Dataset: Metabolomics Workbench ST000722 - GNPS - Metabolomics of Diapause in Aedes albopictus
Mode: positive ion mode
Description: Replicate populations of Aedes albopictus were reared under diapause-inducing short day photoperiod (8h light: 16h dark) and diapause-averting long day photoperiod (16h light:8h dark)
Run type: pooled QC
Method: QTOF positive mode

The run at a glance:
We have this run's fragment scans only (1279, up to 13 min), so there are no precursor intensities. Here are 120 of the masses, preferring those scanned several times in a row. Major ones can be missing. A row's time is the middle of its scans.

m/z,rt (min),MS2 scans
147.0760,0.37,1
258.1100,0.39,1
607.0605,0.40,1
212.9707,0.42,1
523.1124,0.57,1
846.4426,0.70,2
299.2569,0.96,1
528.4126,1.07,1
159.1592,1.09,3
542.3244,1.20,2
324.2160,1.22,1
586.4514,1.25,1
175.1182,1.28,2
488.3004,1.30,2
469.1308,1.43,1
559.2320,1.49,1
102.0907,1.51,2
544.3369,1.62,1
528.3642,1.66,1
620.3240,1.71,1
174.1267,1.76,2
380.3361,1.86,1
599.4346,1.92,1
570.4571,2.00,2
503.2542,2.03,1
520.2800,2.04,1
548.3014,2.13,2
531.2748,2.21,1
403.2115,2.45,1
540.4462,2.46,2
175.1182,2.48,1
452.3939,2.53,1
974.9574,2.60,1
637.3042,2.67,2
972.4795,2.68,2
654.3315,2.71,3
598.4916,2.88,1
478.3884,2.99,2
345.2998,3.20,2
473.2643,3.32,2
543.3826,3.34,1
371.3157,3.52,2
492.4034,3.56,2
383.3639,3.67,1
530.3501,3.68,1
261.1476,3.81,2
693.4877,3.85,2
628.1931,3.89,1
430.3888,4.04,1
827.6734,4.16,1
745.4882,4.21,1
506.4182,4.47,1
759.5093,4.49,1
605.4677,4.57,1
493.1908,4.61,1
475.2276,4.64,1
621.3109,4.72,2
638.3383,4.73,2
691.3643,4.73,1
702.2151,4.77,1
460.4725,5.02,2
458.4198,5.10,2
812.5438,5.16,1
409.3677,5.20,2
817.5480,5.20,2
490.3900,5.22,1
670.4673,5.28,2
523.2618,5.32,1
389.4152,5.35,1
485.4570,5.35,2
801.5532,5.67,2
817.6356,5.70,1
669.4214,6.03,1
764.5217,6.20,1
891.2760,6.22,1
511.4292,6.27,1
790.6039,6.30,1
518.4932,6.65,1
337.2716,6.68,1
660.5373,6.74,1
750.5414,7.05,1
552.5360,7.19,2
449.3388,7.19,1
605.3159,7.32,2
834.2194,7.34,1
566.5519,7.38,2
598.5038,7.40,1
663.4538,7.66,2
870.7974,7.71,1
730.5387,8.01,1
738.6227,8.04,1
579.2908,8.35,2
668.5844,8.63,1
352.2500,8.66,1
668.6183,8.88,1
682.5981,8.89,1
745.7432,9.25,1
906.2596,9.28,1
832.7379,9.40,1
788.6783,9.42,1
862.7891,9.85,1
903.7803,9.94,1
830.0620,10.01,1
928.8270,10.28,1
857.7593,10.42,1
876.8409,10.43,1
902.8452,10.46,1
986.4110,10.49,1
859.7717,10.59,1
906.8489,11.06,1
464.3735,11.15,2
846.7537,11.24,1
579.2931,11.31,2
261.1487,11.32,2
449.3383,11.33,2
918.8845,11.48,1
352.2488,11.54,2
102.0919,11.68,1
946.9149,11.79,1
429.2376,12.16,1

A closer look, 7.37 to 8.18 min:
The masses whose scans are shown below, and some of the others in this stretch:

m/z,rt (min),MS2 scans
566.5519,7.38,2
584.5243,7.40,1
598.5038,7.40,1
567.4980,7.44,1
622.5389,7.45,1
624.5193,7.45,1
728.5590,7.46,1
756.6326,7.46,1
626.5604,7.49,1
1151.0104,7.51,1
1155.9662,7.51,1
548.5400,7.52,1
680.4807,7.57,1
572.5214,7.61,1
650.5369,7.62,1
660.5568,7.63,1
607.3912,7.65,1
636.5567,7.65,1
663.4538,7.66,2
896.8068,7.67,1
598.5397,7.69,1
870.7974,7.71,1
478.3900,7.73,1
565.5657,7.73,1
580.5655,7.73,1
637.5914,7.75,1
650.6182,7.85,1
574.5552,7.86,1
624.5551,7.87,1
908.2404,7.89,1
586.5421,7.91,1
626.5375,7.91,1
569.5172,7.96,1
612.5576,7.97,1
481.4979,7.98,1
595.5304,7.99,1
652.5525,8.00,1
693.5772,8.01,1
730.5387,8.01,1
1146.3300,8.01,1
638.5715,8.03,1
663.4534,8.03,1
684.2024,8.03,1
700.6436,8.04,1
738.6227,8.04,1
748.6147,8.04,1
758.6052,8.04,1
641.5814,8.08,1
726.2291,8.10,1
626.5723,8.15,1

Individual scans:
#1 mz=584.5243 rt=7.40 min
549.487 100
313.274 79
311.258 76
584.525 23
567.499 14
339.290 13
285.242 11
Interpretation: Lipid: DG 16:0_16:1 (C35H66O5, [M+NH4]+).
Annotated peaks:
- 584.525 C35H70NO5+ (precursor)
- 567.499 C35H67O5+
- 549.487 C35H65O4+
- 339.290 C21H39O3+
- 313.274 C19H37O3+
- 311.258 C19H35O3+
- 285.242 C17H33O3+

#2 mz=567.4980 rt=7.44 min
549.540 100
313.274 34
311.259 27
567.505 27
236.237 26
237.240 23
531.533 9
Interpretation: Comes out with scan 1, and the two masses fit one molecule, C35H66O5, as [M+NH4]+ there and [M+H]+ here. So this ion is probably C35H67O5+.

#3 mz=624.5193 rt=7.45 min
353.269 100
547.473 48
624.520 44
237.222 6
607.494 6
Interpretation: Best ion formula, uncertain: C37H70NO6+.
Annotated peaks:
- 624.520 C37H70NO6+ (precursor)
- 607.494 C37H67O6+
- 547.473 C35H63O4+
- 353.269 C21H37O4+
- 237.222 C16H29O+

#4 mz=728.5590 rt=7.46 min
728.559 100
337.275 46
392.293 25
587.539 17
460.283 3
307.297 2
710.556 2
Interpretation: A weak lead: PE O-36:3, C41H78NO7P, [M+H]+. (p = 0.52).
Annotated peaks:
- 728.559 C41H79NO7P+ (precursor)
- 587.539 C39H71O3+
- 460.283 C23H43NO6P+
- 337.275 C21H37O3+
- 307.297 C21H39O+

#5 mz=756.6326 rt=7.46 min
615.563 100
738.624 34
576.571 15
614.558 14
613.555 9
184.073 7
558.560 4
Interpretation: Ion formula C44H86NO8+; adduct and structure open.

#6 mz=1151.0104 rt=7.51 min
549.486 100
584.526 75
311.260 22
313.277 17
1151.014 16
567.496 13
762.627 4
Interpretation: Ion formula C70H136NO10+; adduct and structure open. This ion alone may not settle the call. Much of the strong signal is not assigned to this ion.

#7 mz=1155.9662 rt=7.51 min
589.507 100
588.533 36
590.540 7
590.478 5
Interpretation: Best ion formula, uncertain: C70H132NaO10+. This ion alone may not settle the call. Much of the strong signal is not assigned to this ion.

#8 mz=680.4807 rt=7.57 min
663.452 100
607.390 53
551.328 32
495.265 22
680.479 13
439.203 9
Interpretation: [M+NH4]+ of C42H63O4P, probably Tris(2,4-di-tert-butylphenyl)phosphate, CC(C)(C)c1ccc(OP(=O)(Oc2ccc(C(C)(C)C)cc2C(C)(C)C)Oc2ccc(C(C)(C)C)cc2C(C)(C)C)c(C(C)(C)C)c1. (p = 0.73). Likely class: Organic phosphoric acids and derivatives.
Ranked candidates for C42H63O4P [M+NH4]+:
- Tris(2,4-di-tert-butylphenyl)phosphate, CC(C)(C)c1ccc(OP(=O)(Oc2ccc(C(C)(C)C)cc2C(C)(C)C)Oc2ccc(C(C)(C)C)cc2C(C)(C)C)c(C(C)(C)C)c1, p=73%
- tris(3,5-ditert-butylphenyl) phosphate, CC(C)(C)c1cc(OP(=O)(Oc2cc(C(C)(C)C)cc(C(C)(C)C)c2)Oc2cc(C(C)(C)C)cc(C(C)(C)C)c2)cc(C(C)(C)C)c1, p=4%
- not listed, p=23%
Annotated peaks:
- 680.479 C42H67NO4P+ (precursor)
- 663.452 C42H64O4P+
- 607.390 C38H56O4P+
- 551.328 C34H48O4P+
- 495.265 C30H40O4P+
- 439.203 C26H32O4P+

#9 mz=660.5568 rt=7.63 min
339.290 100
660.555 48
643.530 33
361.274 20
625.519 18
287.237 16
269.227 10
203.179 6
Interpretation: The fragments point to diacylglycerol: DG 18:1_20:4, C41H70O5, [M+NH4]+.
Annotated peaks:
- 660.555 C41H74NO5+ (precursor)
- 643.530 C41H71O5+
- 625.519 C41H69O4+
- 361.274 C23H37O3+
- 339.290 C21H39O3+
- 287.237 C20H31O+
- 269.227 C20H29+
- 203.179 C15H23+

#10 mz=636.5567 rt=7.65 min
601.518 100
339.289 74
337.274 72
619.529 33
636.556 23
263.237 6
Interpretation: [M+NH4]+ of DG 18:1_18:2, C39H70O5 (rule-based lipid annotation).
Annotated peaks:
- 636.556 C39H74NO5+ (precursor)
- 619.529 C39H71O5+
- 601.518 C39H69O4+
- 339.289 C21H39O3+
- 337.274 C21H37O3+
- 263.237 C18H31O+

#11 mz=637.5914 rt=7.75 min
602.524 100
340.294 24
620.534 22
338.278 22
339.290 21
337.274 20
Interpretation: Best ion formula, uncertain: C39H77N2O4+.

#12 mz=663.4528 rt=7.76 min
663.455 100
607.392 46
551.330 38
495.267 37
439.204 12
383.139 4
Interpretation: Putatively Tris(2,4-di-tert-butylphenyl)phosphate (C42H63O4P, [M+H]+): C(C)(C)(C)c1ccc(OP(=O)(Oc2ccc(C(C)(C)C)cc2C(C)(C)C)Oc2ccc(C(C)(C)C)cc2C(C)(C)C)c(C(C)(C)C)c1. Compound class: Organic acids and derivatives > Organic phosphoric acids and derivatives.
Annotated peaks:
- 663.455 C42H64O4P+ (precursor)
- 607.392 C38H56O4P+
- 551.330 C34H48O4P+
- 495.267 C30H40O4P+
- 439.204 C26H32O4P+
- 383.139 C22H24O4P+

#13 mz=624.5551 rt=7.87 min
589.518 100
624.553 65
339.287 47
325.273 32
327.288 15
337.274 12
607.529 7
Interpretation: Level 3: DG 35:2 | C38H70O5 | [M+NH4]+.
Annotated peaks:
- 624.553 C38H74NO5+ (precursor)
- 607.529 C38H71O5+
- 589.518 C38H69O4+
- 339.287 C21H39O3+
- 337.274 C21H37O3+
- 327.288 C20H39O3+
- 325.273 C20H37O3+

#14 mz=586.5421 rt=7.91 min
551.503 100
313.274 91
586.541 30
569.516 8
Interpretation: DG 16:0_16:0, C35H68O5, [M+NH4]+; diacylglycerol by its class-specific fragments.
Annotated peaks:
- 586.541 C35H72NO5+ (precursor)
- 569.516 C35H69O5+
- 551.503 C35H67O4+
- 313.274 C19H37O3+

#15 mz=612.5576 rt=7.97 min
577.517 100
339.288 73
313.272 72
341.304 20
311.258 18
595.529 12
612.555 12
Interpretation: Lipid: DG 16:0_18:1 (C37H70O5, [M+NH4]+).
Annotated peaks:
- 612.555 C37H74NO5+ (precursor)
- 595.529 C37H71O5+
- 577.517 C37H69O4+
- 341.304 C21H41O3+
- 339.288 C21H39O3+
- 313.272 C19H37O3+
- 311.258 C19H35O3+

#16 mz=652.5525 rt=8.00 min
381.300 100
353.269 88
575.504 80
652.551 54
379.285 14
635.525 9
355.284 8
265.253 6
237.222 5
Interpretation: Likely formula C39H70O6 ([M+NH4]+, ion C39H74NO6+). (p = 1.00). Likely class: Glycerolipids.
Annotated peaks:
- 652.551 C39H74NO6+ (precursor)
- 635.525 C39H71O6+
- 575.504 C37H67O4+
- 381.300 C23H41O4+
- 379.285 C23H39O4+
- 355.284 C21H39O4+
- 353.269 C21H37O4+
- 265.253 C18H33O+
- 237.222 C16H29O+

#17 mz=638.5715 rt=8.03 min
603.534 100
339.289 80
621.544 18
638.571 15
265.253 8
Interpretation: Lipid: DG 18:1_18:1 (C39H72O5, [M+NH4]+).
Annotated peaks:
- 638.571 C39H76NO5+ (precursor)
- 621.544 C39H73O5+
- 603.534 C39H71O4+
- 339.289 C21H39O3+
- 265.253 C18H33O+

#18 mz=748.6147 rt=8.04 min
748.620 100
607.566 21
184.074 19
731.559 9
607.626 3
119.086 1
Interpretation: Likely formula C42H86NO7P ([M+H]+, ion C42H87NO7P+). (p = 0.93). Likely class: Glycerophospholipids.
Annotated peaks:
- 748.620 C42H87NO7P+ (precursor)
- 607.566 C39H75O4+
- 184.074 C5H15NO4P+
- 119.086 C9H11+

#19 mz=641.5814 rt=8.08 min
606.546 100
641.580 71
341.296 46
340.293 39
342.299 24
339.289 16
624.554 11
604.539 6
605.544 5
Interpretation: Neutral losses: NH3 to 624.554, H2O + NH3 to 606.546.

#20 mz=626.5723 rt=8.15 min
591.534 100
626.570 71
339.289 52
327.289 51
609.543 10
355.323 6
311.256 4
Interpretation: diacylglycerol; DG 17:0_18:1; C38H72O5; [M+NH4]+. Double-bond positions are not determined.
Annotated peaks:
- 626.570 C38H76NO5+ (precursor)
- 609.543 C38H73O5+
- 591.534 C38H71O4+
- 339.289 C21H39O3+
- 327.289 C20H39O3+
- 311.256 C19H35O3+

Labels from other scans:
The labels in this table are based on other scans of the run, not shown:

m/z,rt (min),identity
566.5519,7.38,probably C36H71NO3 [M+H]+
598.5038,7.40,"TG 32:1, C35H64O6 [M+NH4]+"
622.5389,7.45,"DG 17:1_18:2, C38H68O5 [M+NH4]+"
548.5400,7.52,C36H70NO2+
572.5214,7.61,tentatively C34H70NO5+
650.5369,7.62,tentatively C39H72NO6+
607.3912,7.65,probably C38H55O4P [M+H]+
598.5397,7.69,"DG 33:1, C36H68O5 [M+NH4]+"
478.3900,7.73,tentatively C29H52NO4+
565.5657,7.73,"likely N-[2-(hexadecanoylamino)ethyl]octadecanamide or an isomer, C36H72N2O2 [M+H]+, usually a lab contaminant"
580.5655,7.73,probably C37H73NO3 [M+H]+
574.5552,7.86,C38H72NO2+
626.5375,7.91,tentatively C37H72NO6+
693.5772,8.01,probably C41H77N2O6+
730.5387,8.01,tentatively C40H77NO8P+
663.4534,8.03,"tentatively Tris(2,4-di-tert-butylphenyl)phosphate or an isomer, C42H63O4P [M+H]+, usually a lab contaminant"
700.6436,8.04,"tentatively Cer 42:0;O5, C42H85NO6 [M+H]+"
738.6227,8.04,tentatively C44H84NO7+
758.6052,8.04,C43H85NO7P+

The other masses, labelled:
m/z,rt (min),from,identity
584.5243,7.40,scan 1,"DG 16:0_16:1, C35H66O5 [M+NH4]+"
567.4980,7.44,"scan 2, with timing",probably [M+H]+ of the molecule that gives 584.5243 (DG 16:0_16:1)
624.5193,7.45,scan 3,tentatively C37H70NO6+
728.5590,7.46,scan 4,"tentatively PE O-36:3, C41H78NO7P [M+H]+"
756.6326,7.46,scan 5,probably C44H86NO8+
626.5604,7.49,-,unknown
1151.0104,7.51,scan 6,probably C70H136NO10+ (the spectrum may be mixed)
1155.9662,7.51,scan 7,tentatively C70H132NaO10+ (the spectrum may be mixed)
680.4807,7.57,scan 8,"likely Tris(2,4-di-tert-butylphenyl)phosphate, C42H63O4P [M+NH4]+, usually a lab contaminant"
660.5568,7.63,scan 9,"DG 18:1_20:4, C41H70O5 [M+NH4]+"
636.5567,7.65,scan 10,"DG 18:1_18:2, C39H70O5 [M+NH4]+"
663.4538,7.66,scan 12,"putatively Tris(2,4-di-tert-butylphenyl)phosphate, C42H63O4P [M+H]+, usually a lab contaminant"
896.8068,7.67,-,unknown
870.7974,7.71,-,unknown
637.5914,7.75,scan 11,tentatively C39H77N2O4+
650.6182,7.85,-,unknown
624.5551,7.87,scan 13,"DG 35:2, C38H70O5 [M+NH4]+"
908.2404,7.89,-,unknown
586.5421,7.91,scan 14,"DG 16:0_16:0, C35H68O5 [M+NH4]+"
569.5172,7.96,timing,probably [M+H]+ of the molecule that gives 586.5421 (DG 16:0_16:0)
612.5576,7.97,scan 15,"DG 16:0_18:1, C37H70O5 [M+NH4]+"
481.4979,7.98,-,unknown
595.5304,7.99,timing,probably [M+H]+ of the molecule that gives 612.5576 (DG 16:0_18:1)
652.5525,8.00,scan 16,probably C39H70O6 [M+NH4]+
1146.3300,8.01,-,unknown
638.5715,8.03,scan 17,"DG 18:1_18:1, C39H72O5 [M+NH4]+"
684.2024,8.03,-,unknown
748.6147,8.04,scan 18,probably C42H86NO7P [M+H]+
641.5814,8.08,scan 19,unknown
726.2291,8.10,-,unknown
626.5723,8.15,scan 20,"DG 17:0_18:1, C38H72O5 [M+NH4]+"

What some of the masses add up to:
- At 7.40 min, 2 masses probably come from one molecule, DG 16:0_16:1 (C35H66O5): 584.5243 [M+NH4]+ and 567.4980 [M+H]+.
- At 7.91 min, 2 masses probably come from one molecule, DG 16:0_16:0 (C35H68O5): 586.5421 [M+NH4]+ and 569.5172 [M+H]+.
- At 7.97 min, 2 masses probably come from one molecule, DG 16:0_18:1 (C37H70O5): 612.5576 [M+NH4]+ and 595.5304 [M+H]+.